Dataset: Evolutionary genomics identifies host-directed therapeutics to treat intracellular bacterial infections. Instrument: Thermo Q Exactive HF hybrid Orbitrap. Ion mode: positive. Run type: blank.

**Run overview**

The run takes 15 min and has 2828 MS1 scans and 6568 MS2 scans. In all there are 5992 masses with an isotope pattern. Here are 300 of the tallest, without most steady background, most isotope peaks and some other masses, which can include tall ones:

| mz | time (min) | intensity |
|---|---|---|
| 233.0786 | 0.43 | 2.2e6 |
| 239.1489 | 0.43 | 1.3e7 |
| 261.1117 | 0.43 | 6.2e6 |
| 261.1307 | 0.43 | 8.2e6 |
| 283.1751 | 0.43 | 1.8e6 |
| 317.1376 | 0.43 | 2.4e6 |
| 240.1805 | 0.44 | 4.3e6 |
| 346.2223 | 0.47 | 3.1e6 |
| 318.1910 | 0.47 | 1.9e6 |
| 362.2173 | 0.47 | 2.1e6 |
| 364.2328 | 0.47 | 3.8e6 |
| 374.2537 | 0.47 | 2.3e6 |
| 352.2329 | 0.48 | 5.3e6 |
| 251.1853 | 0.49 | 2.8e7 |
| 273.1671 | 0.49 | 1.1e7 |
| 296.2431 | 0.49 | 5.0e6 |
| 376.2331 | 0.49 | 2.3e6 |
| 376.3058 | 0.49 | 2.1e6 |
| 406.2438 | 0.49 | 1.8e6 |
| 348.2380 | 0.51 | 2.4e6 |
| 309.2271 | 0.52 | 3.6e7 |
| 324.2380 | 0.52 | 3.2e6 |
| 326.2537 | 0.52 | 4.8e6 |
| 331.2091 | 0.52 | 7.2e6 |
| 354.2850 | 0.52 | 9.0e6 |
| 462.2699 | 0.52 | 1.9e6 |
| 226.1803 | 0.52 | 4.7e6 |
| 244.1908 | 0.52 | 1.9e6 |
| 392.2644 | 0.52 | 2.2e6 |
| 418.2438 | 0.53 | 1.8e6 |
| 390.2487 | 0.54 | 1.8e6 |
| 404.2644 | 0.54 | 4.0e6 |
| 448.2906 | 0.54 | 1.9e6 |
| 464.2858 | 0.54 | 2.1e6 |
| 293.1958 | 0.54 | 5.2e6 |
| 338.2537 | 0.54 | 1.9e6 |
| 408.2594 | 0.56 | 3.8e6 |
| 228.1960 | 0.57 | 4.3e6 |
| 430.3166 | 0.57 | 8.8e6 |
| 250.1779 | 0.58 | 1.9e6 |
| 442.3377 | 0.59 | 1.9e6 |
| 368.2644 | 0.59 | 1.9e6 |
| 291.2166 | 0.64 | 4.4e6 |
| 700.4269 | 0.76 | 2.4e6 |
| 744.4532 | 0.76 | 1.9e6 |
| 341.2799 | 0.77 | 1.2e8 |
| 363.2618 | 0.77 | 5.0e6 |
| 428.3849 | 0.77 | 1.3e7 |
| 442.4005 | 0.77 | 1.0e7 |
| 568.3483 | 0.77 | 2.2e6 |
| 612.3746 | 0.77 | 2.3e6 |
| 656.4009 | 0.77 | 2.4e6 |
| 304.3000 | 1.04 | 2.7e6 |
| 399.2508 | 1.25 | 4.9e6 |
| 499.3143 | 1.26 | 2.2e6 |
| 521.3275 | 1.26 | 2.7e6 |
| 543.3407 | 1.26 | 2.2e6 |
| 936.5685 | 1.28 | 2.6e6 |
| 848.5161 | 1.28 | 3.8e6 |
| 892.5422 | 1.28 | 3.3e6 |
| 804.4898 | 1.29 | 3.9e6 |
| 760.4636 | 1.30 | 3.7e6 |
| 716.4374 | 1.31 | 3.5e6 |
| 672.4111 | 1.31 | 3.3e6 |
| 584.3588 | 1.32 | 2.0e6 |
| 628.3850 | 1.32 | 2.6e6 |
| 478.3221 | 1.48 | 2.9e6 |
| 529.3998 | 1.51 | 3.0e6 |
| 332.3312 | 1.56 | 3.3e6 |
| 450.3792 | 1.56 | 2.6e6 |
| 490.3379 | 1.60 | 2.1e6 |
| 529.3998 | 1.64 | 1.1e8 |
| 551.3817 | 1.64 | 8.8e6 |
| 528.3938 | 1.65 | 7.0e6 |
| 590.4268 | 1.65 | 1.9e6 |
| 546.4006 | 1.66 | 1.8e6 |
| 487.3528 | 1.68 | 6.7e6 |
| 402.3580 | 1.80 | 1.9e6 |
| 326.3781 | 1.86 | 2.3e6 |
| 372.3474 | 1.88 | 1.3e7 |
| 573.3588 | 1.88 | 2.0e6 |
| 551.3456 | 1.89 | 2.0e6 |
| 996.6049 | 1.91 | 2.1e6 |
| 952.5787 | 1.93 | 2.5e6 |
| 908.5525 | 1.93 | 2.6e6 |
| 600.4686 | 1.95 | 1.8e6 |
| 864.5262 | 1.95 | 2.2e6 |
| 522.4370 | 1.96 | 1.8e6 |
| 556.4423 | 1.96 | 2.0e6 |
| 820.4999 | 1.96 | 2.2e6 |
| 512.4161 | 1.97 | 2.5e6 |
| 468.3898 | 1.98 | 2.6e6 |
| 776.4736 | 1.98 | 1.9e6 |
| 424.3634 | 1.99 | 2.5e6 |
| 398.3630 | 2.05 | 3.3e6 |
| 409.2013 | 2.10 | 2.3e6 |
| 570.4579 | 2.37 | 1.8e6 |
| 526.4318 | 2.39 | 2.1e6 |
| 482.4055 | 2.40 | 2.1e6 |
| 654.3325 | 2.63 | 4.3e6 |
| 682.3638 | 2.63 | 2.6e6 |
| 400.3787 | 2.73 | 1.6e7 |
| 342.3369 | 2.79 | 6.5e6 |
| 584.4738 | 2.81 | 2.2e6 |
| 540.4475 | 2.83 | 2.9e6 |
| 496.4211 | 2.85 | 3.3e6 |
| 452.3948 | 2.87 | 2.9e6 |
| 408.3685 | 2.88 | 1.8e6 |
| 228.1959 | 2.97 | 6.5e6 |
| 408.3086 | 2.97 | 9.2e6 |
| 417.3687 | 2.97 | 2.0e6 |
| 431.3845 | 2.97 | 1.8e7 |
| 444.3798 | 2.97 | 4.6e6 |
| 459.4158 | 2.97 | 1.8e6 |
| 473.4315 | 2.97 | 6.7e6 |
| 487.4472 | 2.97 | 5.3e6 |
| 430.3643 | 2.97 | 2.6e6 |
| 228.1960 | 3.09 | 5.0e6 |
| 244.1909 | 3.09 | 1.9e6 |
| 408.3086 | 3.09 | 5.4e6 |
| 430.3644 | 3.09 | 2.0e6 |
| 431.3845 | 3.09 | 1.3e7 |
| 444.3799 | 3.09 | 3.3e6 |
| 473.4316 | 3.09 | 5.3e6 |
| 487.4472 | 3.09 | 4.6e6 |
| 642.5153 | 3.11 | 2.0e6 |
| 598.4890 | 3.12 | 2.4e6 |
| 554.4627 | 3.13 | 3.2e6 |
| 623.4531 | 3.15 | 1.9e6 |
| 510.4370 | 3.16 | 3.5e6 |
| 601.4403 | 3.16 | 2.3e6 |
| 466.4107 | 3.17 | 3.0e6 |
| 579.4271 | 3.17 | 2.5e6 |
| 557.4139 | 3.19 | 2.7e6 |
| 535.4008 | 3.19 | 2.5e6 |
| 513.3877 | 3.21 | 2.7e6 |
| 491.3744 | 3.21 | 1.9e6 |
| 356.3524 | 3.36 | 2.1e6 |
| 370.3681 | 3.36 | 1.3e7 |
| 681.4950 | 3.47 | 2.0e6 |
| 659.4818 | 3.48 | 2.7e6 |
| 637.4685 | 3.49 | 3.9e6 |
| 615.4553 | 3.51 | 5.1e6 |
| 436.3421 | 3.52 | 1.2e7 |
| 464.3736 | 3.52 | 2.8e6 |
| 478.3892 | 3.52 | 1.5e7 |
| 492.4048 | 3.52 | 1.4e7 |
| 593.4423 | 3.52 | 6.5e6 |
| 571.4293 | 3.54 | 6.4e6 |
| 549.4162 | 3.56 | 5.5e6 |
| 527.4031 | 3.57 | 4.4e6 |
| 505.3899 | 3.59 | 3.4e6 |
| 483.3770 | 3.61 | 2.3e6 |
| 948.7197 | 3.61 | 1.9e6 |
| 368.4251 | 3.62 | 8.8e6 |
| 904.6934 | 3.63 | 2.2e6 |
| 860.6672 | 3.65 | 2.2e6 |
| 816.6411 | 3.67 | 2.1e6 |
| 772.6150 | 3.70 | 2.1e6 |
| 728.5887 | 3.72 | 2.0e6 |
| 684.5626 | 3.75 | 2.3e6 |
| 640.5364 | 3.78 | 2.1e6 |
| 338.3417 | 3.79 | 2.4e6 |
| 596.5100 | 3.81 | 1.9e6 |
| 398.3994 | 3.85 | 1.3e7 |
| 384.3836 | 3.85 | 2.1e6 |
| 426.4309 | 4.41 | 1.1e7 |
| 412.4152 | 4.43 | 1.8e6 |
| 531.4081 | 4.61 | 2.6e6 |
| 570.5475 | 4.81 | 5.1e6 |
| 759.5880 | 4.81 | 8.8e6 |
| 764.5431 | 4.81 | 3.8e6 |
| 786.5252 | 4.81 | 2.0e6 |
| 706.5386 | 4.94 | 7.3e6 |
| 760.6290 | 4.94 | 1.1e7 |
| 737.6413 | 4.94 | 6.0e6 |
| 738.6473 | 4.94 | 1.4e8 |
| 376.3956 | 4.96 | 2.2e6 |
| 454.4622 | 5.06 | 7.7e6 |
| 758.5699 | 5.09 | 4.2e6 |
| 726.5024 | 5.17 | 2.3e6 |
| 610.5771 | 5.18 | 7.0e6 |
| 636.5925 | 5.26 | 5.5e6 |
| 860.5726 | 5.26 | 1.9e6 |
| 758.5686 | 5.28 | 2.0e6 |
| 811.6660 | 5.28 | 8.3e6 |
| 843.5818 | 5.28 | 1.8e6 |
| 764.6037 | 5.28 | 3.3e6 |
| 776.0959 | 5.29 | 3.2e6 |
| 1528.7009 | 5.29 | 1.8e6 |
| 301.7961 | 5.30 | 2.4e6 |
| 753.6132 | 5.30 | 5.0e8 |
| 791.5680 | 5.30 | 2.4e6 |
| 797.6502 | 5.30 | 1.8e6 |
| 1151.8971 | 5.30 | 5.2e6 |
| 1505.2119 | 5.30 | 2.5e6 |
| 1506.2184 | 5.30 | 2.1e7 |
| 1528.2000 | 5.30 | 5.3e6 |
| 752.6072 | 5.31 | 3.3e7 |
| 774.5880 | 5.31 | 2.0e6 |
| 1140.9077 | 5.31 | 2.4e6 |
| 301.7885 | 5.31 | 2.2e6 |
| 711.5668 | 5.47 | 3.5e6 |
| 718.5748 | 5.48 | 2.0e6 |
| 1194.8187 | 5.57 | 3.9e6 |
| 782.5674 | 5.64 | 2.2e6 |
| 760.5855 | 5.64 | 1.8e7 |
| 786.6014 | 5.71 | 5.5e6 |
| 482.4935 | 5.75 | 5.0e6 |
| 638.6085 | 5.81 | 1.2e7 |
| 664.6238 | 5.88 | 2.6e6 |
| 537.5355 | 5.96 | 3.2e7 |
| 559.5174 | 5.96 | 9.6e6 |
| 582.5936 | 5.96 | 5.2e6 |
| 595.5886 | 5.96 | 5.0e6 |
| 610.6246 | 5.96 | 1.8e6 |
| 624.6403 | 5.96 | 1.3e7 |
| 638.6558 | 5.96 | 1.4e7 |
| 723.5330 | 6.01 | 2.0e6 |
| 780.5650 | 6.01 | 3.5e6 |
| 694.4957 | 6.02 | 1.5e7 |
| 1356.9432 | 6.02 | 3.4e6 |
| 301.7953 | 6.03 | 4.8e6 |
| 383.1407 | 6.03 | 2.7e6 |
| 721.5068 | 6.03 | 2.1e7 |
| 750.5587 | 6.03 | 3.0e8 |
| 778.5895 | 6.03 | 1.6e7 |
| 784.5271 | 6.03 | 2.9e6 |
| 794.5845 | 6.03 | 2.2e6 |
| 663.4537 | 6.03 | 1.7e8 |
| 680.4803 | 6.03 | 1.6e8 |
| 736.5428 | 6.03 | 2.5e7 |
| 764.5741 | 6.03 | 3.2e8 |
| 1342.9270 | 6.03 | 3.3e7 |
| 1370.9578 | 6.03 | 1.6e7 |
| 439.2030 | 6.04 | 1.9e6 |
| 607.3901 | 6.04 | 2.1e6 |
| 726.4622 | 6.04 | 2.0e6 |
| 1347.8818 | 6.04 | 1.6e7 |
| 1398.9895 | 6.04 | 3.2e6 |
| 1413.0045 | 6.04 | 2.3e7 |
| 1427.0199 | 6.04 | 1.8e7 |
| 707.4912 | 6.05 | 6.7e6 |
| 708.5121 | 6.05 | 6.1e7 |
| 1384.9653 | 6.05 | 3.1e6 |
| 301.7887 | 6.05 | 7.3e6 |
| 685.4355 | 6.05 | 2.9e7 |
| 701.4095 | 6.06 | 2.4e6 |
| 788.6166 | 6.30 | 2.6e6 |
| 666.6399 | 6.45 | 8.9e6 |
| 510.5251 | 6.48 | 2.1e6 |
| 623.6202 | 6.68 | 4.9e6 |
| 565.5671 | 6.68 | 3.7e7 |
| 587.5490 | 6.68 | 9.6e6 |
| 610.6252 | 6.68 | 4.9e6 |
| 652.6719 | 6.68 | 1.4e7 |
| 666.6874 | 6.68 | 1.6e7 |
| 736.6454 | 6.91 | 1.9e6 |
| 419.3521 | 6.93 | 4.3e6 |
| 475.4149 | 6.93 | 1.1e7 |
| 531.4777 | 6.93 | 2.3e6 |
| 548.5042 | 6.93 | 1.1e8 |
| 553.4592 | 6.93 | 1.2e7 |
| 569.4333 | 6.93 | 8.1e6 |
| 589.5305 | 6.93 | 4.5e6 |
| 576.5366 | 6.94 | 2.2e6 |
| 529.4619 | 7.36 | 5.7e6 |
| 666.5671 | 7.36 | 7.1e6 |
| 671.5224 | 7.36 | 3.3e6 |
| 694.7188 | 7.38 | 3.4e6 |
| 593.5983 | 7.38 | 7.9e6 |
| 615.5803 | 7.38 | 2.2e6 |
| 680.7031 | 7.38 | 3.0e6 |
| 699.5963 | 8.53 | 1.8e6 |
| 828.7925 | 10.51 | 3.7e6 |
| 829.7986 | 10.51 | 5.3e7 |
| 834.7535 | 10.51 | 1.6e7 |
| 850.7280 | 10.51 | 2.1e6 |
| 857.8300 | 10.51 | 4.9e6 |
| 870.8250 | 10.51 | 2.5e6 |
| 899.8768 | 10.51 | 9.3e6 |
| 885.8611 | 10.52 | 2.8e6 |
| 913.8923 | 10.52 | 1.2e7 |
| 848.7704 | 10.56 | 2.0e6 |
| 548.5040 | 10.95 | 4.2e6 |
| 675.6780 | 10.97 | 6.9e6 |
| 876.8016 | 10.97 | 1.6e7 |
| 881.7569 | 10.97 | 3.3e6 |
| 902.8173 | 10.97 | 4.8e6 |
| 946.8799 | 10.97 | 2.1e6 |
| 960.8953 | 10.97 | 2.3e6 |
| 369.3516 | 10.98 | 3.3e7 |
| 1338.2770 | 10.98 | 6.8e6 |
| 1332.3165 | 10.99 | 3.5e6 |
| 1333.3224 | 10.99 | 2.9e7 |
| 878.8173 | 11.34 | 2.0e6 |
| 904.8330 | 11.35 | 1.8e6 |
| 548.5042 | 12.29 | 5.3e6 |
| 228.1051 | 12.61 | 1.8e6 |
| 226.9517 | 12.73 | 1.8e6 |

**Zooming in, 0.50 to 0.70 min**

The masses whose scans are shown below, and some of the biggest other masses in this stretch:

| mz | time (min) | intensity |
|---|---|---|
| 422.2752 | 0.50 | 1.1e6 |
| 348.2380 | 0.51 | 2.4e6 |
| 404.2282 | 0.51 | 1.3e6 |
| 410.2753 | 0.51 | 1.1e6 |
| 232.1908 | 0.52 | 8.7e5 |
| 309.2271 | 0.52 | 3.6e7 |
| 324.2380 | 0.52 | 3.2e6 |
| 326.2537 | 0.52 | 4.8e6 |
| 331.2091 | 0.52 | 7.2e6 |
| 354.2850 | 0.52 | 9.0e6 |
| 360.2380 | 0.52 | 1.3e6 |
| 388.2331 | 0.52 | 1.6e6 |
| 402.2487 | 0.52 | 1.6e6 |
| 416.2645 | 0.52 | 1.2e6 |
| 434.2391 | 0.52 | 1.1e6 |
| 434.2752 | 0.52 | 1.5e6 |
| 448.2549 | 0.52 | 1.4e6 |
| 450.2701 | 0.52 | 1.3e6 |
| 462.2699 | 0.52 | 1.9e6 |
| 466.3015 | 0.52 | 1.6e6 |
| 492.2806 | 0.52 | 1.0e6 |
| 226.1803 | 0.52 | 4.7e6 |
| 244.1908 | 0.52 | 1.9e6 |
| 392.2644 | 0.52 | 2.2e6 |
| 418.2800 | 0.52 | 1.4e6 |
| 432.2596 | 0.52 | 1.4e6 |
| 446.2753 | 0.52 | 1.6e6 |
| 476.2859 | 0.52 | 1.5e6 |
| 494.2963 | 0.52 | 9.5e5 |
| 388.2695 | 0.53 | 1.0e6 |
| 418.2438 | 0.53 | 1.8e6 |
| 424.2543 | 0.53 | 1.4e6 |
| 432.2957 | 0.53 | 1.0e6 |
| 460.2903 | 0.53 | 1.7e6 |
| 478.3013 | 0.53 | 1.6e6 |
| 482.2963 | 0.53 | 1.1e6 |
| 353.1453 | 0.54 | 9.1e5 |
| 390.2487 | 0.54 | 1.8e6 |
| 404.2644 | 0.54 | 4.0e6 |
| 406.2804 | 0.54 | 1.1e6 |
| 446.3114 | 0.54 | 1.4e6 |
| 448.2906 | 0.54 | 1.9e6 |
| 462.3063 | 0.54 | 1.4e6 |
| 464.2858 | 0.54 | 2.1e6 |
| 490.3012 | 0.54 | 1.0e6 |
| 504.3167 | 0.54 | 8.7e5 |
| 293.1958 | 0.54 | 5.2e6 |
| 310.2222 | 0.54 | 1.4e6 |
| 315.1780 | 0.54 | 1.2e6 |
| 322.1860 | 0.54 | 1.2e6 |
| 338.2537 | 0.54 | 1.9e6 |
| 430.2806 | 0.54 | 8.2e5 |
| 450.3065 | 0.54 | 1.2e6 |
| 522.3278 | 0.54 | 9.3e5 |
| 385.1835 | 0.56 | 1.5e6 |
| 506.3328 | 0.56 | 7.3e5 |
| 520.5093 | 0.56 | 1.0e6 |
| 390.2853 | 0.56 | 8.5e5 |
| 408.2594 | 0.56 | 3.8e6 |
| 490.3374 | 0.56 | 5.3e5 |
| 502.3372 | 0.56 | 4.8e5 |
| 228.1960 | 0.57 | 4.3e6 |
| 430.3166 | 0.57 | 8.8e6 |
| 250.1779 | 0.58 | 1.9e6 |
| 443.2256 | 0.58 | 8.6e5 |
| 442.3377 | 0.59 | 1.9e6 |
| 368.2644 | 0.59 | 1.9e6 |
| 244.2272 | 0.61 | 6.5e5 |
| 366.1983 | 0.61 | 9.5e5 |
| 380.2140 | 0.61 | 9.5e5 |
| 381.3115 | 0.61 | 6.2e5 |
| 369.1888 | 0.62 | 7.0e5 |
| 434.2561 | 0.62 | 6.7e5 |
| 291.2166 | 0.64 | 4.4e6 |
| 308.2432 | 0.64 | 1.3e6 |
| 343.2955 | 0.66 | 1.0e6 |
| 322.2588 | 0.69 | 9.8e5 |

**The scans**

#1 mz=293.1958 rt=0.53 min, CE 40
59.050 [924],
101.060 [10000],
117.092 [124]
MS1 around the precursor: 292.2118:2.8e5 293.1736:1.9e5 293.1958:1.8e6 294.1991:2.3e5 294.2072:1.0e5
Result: Composition C14H29O6+; not identified further. Confidence 0.99.
Annotated peaks: 101.060 C5H9O2+ | 59.050 C3H7O+

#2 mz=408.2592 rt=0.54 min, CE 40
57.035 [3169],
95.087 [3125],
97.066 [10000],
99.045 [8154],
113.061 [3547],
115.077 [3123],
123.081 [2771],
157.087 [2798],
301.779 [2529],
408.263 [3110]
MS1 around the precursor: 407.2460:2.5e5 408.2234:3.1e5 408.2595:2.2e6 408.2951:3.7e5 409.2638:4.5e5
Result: Likely formula C19H34O8 ([M+NH4]+, ion C19H38NO8+). Confidence 0.91.
Annotated peaks: 408.263 C19H38NO8+ (precursor) | 157.087 C8H13O3+ | 123.081 C8H11O+ | 115.077 C6H11O2+ | 113.061 C6H9O2+ | 99.045 C5H7O2+ | 97.066 C6H9O+ | 95.087 C7H11+ | 57.035 C3H5O+

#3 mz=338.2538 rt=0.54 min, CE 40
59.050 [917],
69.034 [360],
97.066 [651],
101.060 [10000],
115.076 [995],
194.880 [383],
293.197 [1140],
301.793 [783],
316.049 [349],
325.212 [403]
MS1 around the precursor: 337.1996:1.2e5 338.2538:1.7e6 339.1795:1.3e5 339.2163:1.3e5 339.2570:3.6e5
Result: Ion formula probably C16H36NO6+. Confidence 0.81.
Annotated peaks: 115.076 C6H11O2+ | 101.060 C5H9O2+ | 97.066 C6H9O+ | 59.050 C3H7O+

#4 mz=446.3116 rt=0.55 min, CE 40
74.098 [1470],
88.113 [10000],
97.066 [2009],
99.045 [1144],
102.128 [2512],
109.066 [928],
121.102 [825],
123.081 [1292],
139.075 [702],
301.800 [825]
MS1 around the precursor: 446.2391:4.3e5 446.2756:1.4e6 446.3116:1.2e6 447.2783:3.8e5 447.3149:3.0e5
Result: Ion formula probably C23H44NO7+. Confidence 0.73. The spectrum may be mixed.
Annotated peaks: 139.075 C8H11O2+ | 123.081 C8H11O+ | 121.102 C9H13+ | 109.066 C7H9O+ | 102.128 C6H16N+ | 99.045 C5H7O2+ | 97.066 C6H9O+ | 88.113 C5H14N+ | 74.098 C4H12N+

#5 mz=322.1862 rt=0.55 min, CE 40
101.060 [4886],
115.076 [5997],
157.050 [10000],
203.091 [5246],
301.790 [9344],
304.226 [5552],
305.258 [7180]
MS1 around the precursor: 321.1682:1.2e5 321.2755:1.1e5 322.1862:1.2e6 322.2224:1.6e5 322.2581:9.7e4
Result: Ion formula probably C14H28NO7+. The call may need more than this one scan.

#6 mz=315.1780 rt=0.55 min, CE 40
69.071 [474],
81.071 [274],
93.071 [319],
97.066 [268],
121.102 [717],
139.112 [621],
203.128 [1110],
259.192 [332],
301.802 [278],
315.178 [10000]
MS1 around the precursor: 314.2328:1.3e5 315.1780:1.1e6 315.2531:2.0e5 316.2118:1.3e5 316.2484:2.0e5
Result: Appears at about the same time as scan 1, and together they fit one molecule, C14H28O6, as [M+H]+ there and [M+Na]+ here. The ion is then C14H28NaO6+.
Annotated peaks: 315.178 C14H28NaO6+ (precursor) | 139.112 C9H15O+ | 121.102 C9H13+ | 97.066 C6H9O+ | 93.071 C7H9+ | 81.071 C6H9+ | 69.071 C5H9+

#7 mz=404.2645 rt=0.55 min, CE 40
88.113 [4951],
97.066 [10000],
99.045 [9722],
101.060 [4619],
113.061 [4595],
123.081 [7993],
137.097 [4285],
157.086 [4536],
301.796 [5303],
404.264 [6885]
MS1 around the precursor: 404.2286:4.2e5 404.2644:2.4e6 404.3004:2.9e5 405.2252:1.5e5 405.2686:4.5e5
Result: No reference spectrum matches. Tentative formulas, best first: C20H38NO7+ 0.83. Under C20H38NO7+: fragments: 157.086 C8H13O3+, 137.097 C9H13O+, 123.081 C8H11O+, 113.061 C6H9O2+, 101.060 C5H9O2+, 99.045 C5H7O2+, 97.066 C6H9O+.

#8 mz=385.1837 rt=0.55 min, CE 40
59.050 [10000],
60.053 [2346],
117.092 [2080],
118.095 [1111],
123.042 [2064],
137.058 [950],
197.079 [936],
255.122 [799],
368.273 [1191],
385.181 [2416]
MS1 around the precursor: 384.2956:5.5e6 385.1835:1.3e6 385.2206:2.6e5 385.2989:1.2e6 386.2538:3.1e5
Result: Likely formula C17H30O8 ([M+Na]+, ion C17H30NaO8+). Confidence 0.78. The spectrum may be mixed.
Annotated peaks: 385.181 C17H30NaO8+ (precursor) | 255.122 C11H20NaO5+ | 197.079 C8H14NaO4+ | 137.058 C6H10NaO2+ | 123.042 C5H8NaO2+ | 117.092 C6H13O2+ | 59.050 C3H7O+

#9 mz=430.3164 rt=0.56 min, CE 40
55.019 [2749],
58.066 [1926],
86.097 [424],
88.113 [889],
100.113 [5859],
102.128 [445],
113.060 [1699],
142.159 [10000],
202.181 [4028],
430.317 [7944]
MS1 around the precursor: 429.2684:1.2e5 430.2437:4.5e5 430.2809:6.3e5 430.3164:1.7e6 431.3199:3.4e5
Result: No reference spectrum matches. No formula scored well. Low-mass fragments fit 113.060 C6H9O2+, 100.113 C6H14N+, 88.113 C5H14N+.

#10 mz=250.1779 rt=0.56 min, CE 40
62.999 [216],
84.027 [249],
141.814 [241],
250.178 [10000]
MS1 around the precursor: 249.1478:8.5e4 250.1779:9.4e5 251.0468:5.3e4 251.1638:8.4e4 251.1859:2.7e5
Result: Composition C13H25NNaO2+; not identified further. This ion alone may not settle the call.

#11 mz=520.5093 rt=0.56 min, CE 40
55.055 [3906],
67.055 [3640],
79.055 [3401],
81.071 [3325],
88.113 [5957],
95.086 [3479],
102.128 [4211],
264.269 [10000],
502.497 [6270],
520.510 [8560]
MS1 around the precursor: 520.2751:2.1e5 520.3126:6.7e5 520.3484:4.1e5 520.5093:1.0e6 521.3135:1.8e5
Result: Composition C34H66NO2+; not identified further. Confidence 0.99. The spectrum may be mixed.
Annotated peaks: 520.510 C34H66NO2+ (precursor) | 102.128 C6H16N+ | 95.086 C7H11+ | 88.113 C5H14N+ | 81.071 C6H9+ | 79.055 C6H7+ | 67.055 C5H7+ | 55.055 C4H7+

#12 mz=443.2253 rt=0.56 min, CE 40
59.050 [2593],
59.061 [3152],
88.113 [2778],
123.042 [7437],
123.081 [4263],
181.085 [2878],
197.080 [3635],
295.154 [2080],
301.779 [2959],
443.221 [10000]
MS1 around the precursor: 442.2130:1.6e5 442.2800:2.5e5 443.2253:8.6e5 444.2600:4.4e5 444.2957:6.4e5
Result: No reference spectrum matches. No formula scored well. Low-mass fragments fit 88.113 C5H14N+, 59.061 C2H7N2+.

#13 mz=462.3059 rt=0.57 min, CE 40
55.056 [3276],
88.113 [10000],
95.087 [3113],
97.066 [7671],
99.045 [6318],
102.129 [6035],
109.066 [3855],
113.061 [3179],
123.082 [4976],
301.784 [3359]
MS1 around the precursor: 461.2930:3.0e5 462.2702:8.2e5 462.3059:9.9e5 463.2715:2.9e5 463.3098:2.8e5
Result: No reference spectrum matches. No formula scored well. Low-mass fragments fit 123.082 C8H11O+, 113.061 C6H9O2+, 88.113 C5H14N+. The spectrum may be mixed.

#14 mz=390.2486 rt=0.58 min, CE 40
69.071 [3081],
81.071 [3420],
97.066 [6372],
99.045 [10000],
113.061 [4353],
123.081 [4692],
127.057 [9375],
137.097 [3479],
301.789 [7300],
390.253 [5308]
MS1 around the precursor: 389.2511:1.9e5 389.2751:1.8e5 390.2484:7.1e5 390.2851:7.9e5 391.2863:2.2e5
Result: Composition C19H36NO7+; not identified further. This ion alone may not settle the call. Confidence 0.96.
Annotated peaks: 390.253 C19H36NO7+ (precursor) | 137.097 C9H13O+ | 123.081 C8H11O+ | 113.061 C6H9O2+ | 99.045 C5H7O2+ | 97.066 C6H9O+ | 81.071 C6H9+ | 69.071 C5H9+

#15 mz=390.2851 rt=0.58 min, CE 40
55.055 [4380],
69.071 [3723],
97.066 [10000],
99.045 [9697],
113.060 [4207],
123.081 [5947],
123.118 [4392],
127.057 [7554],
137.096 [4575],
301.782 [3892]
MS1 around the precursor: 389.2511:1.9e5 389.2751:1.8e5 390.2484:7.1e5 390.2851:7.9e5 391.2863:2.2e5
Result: Ion formula probably C20H40NO6+. Confidence 0.64. The spectrum may be mixed.
Annotated peaks: 137.096 C9H13O+ | 123.118 C9H15+ | 123.081 C8H11O+ | 113.060 C6H9O2+ | 99.045 C5H7O2+ | 97.066 C6H9O+ | 69.071 C5H9+ | 55.055 C4H7+
Ranked candidates for C20H36O6 [M+NH4]+: 8,8a-Deoxyoleandolide, CC1CC(C)C(O)C(C)C(O)C(C)C(=O)OC(C)C(C)C(O)C(C)C1=O (0.35) | CCC1OC(=O)C(C)C(O)C(C)C(O)C(C)CC(C)C(=O)CC(O)C1C (0.05) | CCC1OC(=O)CC(O)C(C)C(O)C(C)CC(C)C(=O)C(C)C(O)C1C (0.04) | CCC1OC(=O)C(C)C(O)C(C)C(O)CCC(C)C(=O)C(C)C(O)C1C (0.04) | CCC1OC(=O)C(C)C(O)C(C)C(O)C(C)CC(C)C(=O)C(O)CC1C (0.03) | something else (0.49)

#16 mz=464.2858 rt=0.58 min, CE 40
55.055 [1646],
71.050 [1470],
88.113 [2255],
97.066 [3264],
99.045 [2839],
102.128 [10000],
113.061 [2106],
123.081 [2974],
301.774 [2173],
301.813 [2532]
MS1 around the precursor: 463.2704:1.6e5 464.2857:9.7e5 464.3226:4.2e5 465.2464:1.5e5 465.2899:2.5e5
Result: Ion formula probably C22H42NO9+. This ion alone may not settle the call. Confidence 0.77.
Annotated peaks: 123.081 C8H11O+ | 113.061 C6H9O2+ | 102.128 C6H16N+ | 99.045 C5H7O2+ | 97.066 C6H9O+ | 88.113 C5H14N+ | 71.050 C4H7O+ | 55.055 C4H7+

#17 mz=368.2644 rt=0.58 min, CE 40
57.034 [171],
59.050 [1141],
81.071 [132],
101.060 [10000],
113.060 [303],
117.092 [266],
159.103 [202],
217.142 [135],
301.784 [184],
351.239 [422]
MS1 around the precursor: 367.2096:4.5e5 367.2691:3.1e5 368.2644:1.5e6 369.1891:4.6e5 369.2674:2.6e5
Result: Likely formula C17H34O7 ([M+NH4]+, ion C17H38NO7+). Confidence 0.97.
Annotated peaks: 101.060 C5H9O2+ | 59.050 C3H7O+
Ranked candidates for C17H34O7 [M+NH4]+: CC(=O)OCC(C)OCC(C)OCC(C)OCC(C)OCC(C)O (in silico) (0.08) | CC(=O)OCCCOCCCOCCCOCCCOCCCO (in silico) (0.05) | CC(=O)OC(C)COC(C)COC(C)COC(C)COC(C)CO (in silico) (0.03) | something else (0.84)

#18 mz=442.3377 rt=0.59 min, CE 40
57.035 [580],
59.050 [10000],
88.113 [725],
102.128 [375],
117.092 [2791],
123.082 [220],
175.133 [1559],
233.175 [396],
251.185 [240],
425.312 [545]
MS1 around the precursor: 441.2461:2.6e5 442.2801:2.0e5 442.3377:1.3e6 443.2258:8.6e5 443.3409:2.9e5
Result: [M+NH4]+ of C21H44O8, probably PPG (7), CC(O)COC(C)COC(C)COC(C)COC(C)COC(C)COC(C)CO. Confidence 0.84. Likely class: Organooxygen compounds.
Annotated peaks: 117.092 C6H13O2+ | 59.050 C3H7O+ | 57.035 C3H5O+
Ranked candidates for C21H44O8 [M+NH4]+: PPG (7), CC(O)COC(C)COC(C)COC(C)COC(C)COC(C)COC(C)CO (0.84) | CC(O)COCC(C)OCC(C)OCC(C)OCC(C)OCC(C)OCC(C)O (0.03) | something else (0.13)

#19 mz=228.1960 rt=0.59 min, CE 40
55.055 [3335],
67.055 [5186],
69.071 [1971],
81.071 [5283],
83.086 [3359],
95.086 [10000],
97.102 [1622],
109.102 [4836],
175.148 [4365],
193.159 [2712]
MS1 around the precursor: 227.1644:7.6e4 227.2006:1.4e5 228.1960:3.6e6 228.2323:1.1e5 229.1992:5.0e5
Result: Composition C13H26NO2+; not identified further. Confidence 1.00.
Annotated peaks: 175.148 C13H19+ | 109.102 C8H13+ | 97.102 C7H13+ | 95.086 C7H11+ | 83.086 C6H11+ | 81.071 C6H9+ | 69.071 C5H9+ | 67.055 C5H7+ | 55.055 C4H7+

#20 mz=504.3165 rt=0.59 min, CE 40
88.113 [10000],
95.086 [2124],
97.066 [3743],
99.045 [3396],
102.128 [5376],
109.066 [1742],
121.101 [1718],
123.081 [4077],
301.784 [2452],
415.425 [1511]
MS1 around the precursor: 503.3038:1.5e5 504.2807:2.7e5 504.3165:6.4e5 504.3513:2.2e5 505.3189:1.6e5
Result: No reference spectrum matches. Tentative formulas, best first: C25H46NO9+ 0.64. Under C25H46NO9+: fragment formulas: 123.081 C8H11O+, 121.101 C9H13+, 109.066 C7H9O+, 99.045 C5H7O2+, 97.066 C6H9O+, 95.086 C7H11+.

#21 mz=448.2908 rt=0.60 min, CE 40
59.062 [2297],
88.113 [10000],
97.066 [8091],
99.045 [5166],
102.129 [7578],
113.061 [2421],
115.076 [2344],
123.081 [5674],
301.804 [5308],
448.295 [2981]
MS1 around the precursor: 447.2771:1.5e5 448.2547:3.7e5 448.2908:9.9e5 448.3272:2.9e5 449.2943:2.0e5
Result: Ion formula probably C22H42NO8+. Confidence 0.51.
Annotated peaks: 448.295 C22H42NO8+ (precursor) | 123.081 C8H11O+ | 115.076 C6H11O2+ | 113.061 C6H9O2+ | 99.045 C5H7O2+ | 97.066 C6H9O+

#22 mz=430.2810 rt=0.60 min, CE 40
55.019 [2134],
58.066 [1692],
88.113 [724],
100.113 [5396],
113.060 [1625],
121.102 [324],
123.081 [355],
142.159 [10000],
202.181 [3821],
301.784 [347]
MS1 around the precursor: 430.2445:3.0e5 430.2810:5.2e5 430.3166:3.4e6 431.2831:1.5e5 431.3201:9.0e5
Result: Ion formula probably C22H40NO7+. This ion alone may not settle the call. Confidence 0.63. The spectrum may be mixed.
Annotated peaks: 202.181 C11H24NO2+ | 142.159 C9H20N+ | 113.060 C6H9O2+ | 100.113 C6H14N+ | 88.113 C5H14N+ | 58.066 C3H8N+ | 55.019 C3H3O+

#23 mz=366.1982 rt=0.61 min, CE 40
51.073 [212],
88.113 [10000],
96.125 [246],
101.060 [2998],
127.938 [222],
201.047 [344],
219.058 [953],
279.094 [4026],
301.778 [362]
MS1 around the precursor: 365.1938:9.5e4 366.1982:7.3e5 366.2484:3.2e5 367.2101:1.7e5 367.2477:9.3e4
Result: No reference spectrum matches. No formula scored well. Low-mass fragments fit 101.060 C5H9O2+, 88.113 C5H14N+.

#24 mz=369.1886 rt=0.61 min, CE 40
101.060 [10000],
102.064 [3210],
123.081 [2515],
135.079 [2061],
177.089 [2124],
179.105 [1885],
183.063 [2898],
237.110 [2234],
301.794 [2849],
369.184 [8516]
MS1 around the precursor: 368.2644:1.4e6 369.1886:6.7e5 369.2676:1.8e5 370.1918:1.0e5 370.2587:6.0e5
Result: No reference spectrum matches. No formula scored well. Low-mass fragments fit 123.081 C8H11O+, 101.060 C5H9O2+.

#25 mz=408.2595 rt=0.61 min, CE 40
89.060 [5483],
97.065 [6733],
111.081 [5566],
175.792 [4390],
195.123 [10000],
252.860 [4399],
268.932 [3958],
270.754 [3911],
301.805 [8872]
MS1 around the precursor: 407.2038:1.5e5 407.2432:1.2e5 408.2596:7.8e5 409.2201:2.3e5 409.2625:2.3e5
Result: Ion formula probably C19H38NO8+. This ion alone may not settle the call. Confidence 0.55.
Annotated peaks: 195.123 C8H19O5+ | 111.081 C7H11O+ | 97.065 C6H9O+ | 89.060 C4H9O2+

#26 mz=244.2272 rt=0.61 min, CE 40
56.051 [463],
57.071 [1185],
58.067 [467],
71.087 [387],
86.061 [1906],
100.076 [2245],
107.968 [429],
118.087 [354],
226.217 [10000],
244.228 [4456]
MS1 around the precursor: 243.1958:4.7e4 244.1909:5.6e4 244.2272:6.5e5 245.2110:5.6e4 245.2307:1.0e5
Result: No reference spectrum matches. No formula scored well. Precursor loses H2O to 226.217. Low-mass fragments fit 100.076 C5H10NO+, 86.061 C4H8NO+.

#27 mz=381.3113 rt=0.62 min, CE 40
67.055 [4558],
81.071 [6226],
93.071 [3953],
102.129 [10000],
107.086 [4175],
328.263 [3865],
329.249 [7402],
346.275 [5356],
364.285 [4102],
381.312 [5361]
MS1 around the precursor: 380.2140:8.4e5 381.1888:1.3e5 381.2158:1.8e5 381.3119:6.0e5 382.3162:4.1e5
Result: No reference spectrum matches. No formula scored well. Low-mass fragments fit 107.086 C8H11+, 102.129 C6H16N+, 93.071 C7H9+, 81.071 C6H9+.

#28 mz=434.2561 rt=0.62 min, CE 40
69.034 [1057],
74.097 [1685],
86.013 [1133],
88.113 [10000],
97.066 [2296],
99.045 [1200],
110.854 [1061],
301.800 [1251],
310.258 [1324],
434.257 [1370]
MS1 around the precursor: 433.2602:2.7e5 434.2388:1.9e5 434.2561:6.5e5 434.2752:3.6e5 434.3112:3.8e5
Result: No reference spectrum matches. No formula scored well. Low-mass fragments fit 99.045 C5H7O2+, 97.066 C6H9O+, 88.113 C5H14N+, 74.097 C4H12N+, 69.034 C4H5O+. The spectrum may be mixed.

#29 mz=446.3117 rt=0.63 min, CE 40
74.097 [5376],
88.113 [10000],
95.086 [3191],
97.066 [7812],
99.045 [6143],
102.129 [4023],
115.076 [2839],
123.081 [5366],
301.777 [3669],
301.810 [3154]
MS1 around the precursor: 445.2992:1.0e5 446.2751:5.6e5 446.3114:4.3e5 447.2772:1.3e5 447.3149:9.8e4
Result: Ion formula probably C23H44NO7+. This scan alone may not settle the call. Confidence 0.72. The spectrum may be mixed.
Annotated peaks: 123.081 C8H11O+ | 115.076 C6H11O2+ | 102.129 C6H16N+ | 99.045 C5H7O2+ | 97.066 C6H9O+ | 95.086 C7H11+ | 88.113 C5H14N+ | 74.097 C4H12N+

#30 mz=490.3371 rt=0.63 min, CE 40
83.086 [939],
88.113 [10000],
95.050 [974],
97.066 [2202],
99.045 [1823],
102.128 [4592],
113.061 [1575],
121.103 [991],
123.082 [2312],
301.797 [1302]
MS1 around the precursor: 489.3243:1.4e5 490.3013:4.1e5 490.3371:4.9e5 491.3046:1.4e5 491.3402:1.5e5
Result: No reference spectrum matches. No formula scored well. Low-mass fragments fit 113.061 C6H9O2+, 102.128 C6H16N+, 99.045 C5H7O2+, 97.066 C6H9O+, 95.050 C6H7O+, 88.113 C5H14N+, 83.086 C6H11+. The spectrum may be mixed.

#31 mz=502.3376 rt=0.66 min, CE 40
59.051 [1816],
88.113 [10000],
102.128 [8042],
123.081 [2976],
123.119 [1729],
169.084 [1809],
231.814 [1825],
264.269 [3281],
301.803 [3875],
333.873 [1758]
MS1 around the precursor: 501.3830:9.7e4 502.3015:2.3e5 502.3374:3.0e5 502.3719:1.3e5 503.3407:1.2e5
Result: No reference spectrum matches. No formula scored well. Low-mass fragments fit 123.081 C8H11O+, 102.128 C6H16N+, 88.113 C5H14N+. The spectrum may be mixed.

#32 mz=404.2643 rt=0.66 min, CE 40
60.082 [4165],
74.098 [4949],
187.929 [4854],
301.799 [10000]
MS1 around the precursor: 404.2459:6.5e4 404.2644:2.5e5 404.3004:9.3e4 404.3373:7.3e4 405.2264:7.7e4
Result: Composition C20H38NO7+; not identified further. This scan alone may not settle the call. Much of the strong signal is not assigned to this ion. The spectrum may be mixed.

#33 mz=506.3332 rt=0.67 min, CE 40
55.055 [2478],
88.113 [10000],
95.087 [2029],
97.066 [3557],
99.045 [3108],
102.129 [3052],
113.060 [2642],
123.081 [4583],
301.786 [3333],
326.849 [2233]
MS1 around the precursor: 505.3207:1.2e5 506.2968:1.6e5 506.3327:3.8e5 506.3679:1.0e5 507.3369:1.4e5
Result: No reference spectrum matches. Tentative formulas, best first: C25H48NO9+ 0.70. Under C25H48NO9+: fragments: 123.081 C8H11O+, 113.060 C6H9O2+, 102.129 C6H16N+, 99.045 C5H7O2+, 97.066 C6H9O+, 95.087 C7H11+, 88.113 C5H14N+, 55.055 C4H7+.

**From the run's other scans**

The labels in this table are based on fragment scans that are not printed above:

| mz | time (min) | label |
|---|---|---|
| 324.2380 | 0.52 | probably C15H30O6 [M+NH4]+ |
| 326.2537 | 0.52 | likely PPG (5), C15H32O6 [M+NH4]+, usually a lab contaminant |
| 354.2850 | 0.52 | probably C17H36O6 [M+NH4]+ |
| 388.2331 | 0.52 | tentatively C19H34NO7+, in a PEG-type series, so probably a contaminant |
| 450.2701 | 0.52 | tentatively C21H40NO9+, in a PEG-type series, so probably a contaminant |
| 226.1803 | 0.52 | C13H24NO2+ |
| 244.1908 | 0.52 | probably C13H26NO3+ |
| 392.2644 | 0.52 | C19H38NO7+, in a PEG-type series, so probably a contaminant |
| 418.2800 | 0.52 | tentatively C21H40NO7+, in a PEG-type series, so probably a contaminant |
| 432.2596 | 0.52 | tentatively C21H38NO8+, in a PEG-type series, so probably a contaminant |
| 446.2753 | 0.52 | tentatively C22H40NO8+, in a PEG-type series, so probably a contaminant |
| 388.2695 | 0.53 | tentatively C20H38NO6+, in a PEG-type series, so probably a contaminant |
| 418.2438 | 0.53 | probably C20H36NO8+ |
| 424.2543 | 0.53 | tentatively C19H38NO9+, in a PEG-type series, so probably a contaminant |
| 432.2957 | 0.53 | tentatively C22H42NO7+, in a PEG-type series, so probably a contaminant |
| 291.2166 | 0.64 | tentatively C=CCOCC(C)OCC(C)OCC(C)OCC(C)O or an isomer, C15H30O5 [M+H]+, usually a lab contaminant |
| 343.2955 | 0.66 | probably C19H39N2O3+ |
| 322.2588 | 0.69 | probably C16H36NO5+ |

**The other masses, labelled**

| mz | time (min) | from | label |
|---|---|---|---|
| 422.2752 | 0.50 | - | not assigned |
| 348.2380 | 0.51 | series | likely a PEG-type polymer or detergent, in a series 44.026 Da apart in neutral mass |
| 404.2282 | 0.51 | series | likely a PEG-type polymer or detergent, in a series 44.026 Da apart in neutral mass |
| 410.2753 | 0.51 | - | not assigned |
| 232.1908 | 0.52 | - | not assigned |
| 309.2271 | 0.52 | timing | probably [M+H]+ of the molecule that gives 326.2537 (likely PPG (5)), usually a lab contaminant |
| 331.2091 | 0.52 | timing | probably [M+Na]+ of the molecule that gives 326.2537 (likely PPG (5)), usually a lab contaminant |
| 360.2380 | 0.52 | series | likely a PEG-type polymer or detergent, in a series 44.026 Da apart in neutral mass |
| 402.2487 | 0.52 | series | likely a PEG-type polymer or detergent, in a series 44.026 Da apart in neutral mass |
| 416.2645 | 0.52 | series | likely a PEG-type polymer or detergent, in a series 44.026 Da apart in neutral mass |
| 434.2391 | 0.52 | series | likely a PEG-type polymer or detergent, in a series 44.026 Da apart in neutral mass |
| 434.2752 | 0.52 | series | likely a PEG-type polymer or detergent, in a series 44.026 Da apart in neutral mass |
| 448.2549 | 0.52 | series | likely a PEG-type polymer or detergent, in a series 44.026 Da apart in neutral mass |
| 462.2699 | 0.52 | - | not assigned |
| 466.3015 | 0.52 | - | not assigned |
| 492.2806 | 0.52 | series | likely a PEG-type polymer or detergent, in a series 44.026 Da apart in neutral mass |
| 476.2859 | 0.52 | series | likely a PEG-type polymer or detergent, in a series 44.026 Da apart in neutral mass |
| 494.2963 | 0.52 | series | likely a PEG-type polymer or detergent, in a series 44.026 Da apart in neutral mass |
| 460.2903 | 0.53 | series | likely a PEG-type polymer or detergent, in a series 44.026 Da apart in neutral mass |
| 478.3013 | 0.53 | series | likely a PEG-type polymer or detergent, in a series 44.026 Da apart in neutral mass |
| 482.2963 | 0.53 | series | likely a PEG-type polymer or detergent, in a series 44.026 Da apart in neutral mass |
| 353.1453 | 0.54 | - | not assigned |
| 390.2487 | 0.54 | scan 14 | probably C19H36NO7+, in a PEG-type series, so probably a contaminant |
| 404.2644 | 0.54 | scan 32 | probably C20H38NO7+ (the spectrum may be mixed), in a PEG-type series, so probably a contaminant |
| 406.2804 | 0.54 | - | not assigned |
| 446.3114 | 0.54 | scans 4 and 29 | tentatively C23H44NO7+ (the spectrum may be mixed) |
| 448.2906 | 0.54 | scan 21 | tentatively C22H42NO8+, in a PEG-type series, so probably a contaminant |
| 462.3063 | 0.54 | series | likely a PEG-type polymer or detergent, in a series 44.026 Da apart in neutral mass |
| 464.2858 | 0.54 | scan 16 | tentatively C22H42NO9+ |
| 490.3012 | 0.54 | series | likely a PEG-type polymer or detergent, in a series 44.026 Da apart in neutral mass |
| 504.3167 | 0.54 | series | likely a PEG-type polymer or detergent, in a series 44.026 Da apart in neutral mass |
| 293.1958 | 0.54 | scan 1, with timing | probably [M+H]+ of the molecule that gives 315.1780 (C14H28O6) |
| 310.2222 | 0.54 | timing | probably [M+NH4]+ of the molecule that gives 315.1780 (C14H28O6) |
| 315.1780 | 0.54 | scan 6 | probably C14H28O6 [M+Na]+ |
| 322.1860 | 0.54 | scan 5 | tentatively C14H28NO7+ |
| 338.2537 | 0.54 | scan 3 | tentatively C16H36NO6+ |
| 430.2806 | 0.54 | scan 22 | tentatively C22H40NO7+ (the spectrum may be mixed), in a PEG-type series, so probably a contaminant |
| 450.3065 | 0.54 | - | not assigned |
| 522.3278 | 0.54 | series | likely a PEG-type polymer or detergent, in a series 44.026 Da apart in neutral mass |
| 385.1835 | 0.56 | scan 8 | probably C17H30O8 [M+Na]+ (the spectrum may be mixed) |
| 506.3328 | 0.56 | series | likely a PEG-type polymer or detergent, in a series 44.026 Da apart in neutral mass |
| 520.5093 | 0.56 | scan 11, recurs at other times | C34H66NO2+ (the spectrum may be mixed) (perhaps background, or a peak's tail) |
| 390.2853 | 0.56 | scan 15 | tentatively C20H40NO6+ (the spectrum may be mixed) |
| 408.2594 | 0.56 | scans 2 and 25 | probably C19H34O8 [M+NH4]+, in a PEG-type series, so probably a contaminant |
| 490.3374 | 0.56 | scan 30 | not assigned |
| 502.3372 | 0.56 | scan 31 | not assigned |
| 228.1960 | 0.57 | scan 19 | C13H26NO2+ |
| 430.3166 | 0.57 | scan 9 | not assigned |
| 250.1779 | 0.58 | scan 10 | probably C13H25NNaO2+ |
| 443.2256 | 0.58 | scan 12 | not assigned |
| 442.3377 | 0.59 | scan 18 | likely PPG (7), C21H44O8 [M+NH4]+, usually a lab contaminant |
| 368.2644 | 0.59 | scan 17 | probably C17H34O7 [M+NH4]+ |
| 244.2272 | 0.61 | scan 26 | not assigned |
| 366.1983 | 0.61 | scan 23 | not assigned |
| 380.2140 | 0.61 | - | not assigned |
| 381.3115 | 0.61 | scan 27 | not assigned |
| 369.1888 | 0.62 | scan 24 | not assigned |
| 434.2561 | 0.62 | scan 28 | not assigned |
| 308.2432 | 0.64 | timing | probably [M+NH4]+ of the molecule that gives 291.2166 (tentatively C=CCOCC(C)OCC(C)OCC(C)OCC(C)O or an isomer), usually a lab contaminant |

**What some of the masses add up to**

- At 0.52 min, 3 masses probably come from one molecule, likely PPG (5) (C15H32O6), usually a lab contaminant: 326.2537 [M+NH4]+, 309.2271 [M+H]+ and 331.2091 [M+Na]+.
- At 0.54 min, 3 masses probably come from one molecule, C14H28O6: 315.1780 [M+Na]+, 293.1958 [M+H]+ and 310.2222 [M+NH4]+.
- At 0.64 min, 2 masses probably come from one molecule, tentatively C=CCOCC(C)OCC(C)OCC(C)OCC(C)O or an isomer (C15H30O5), usually a lab contaminant: 291.2166 [M+H]+ and 308.2432 [M+NH4]+.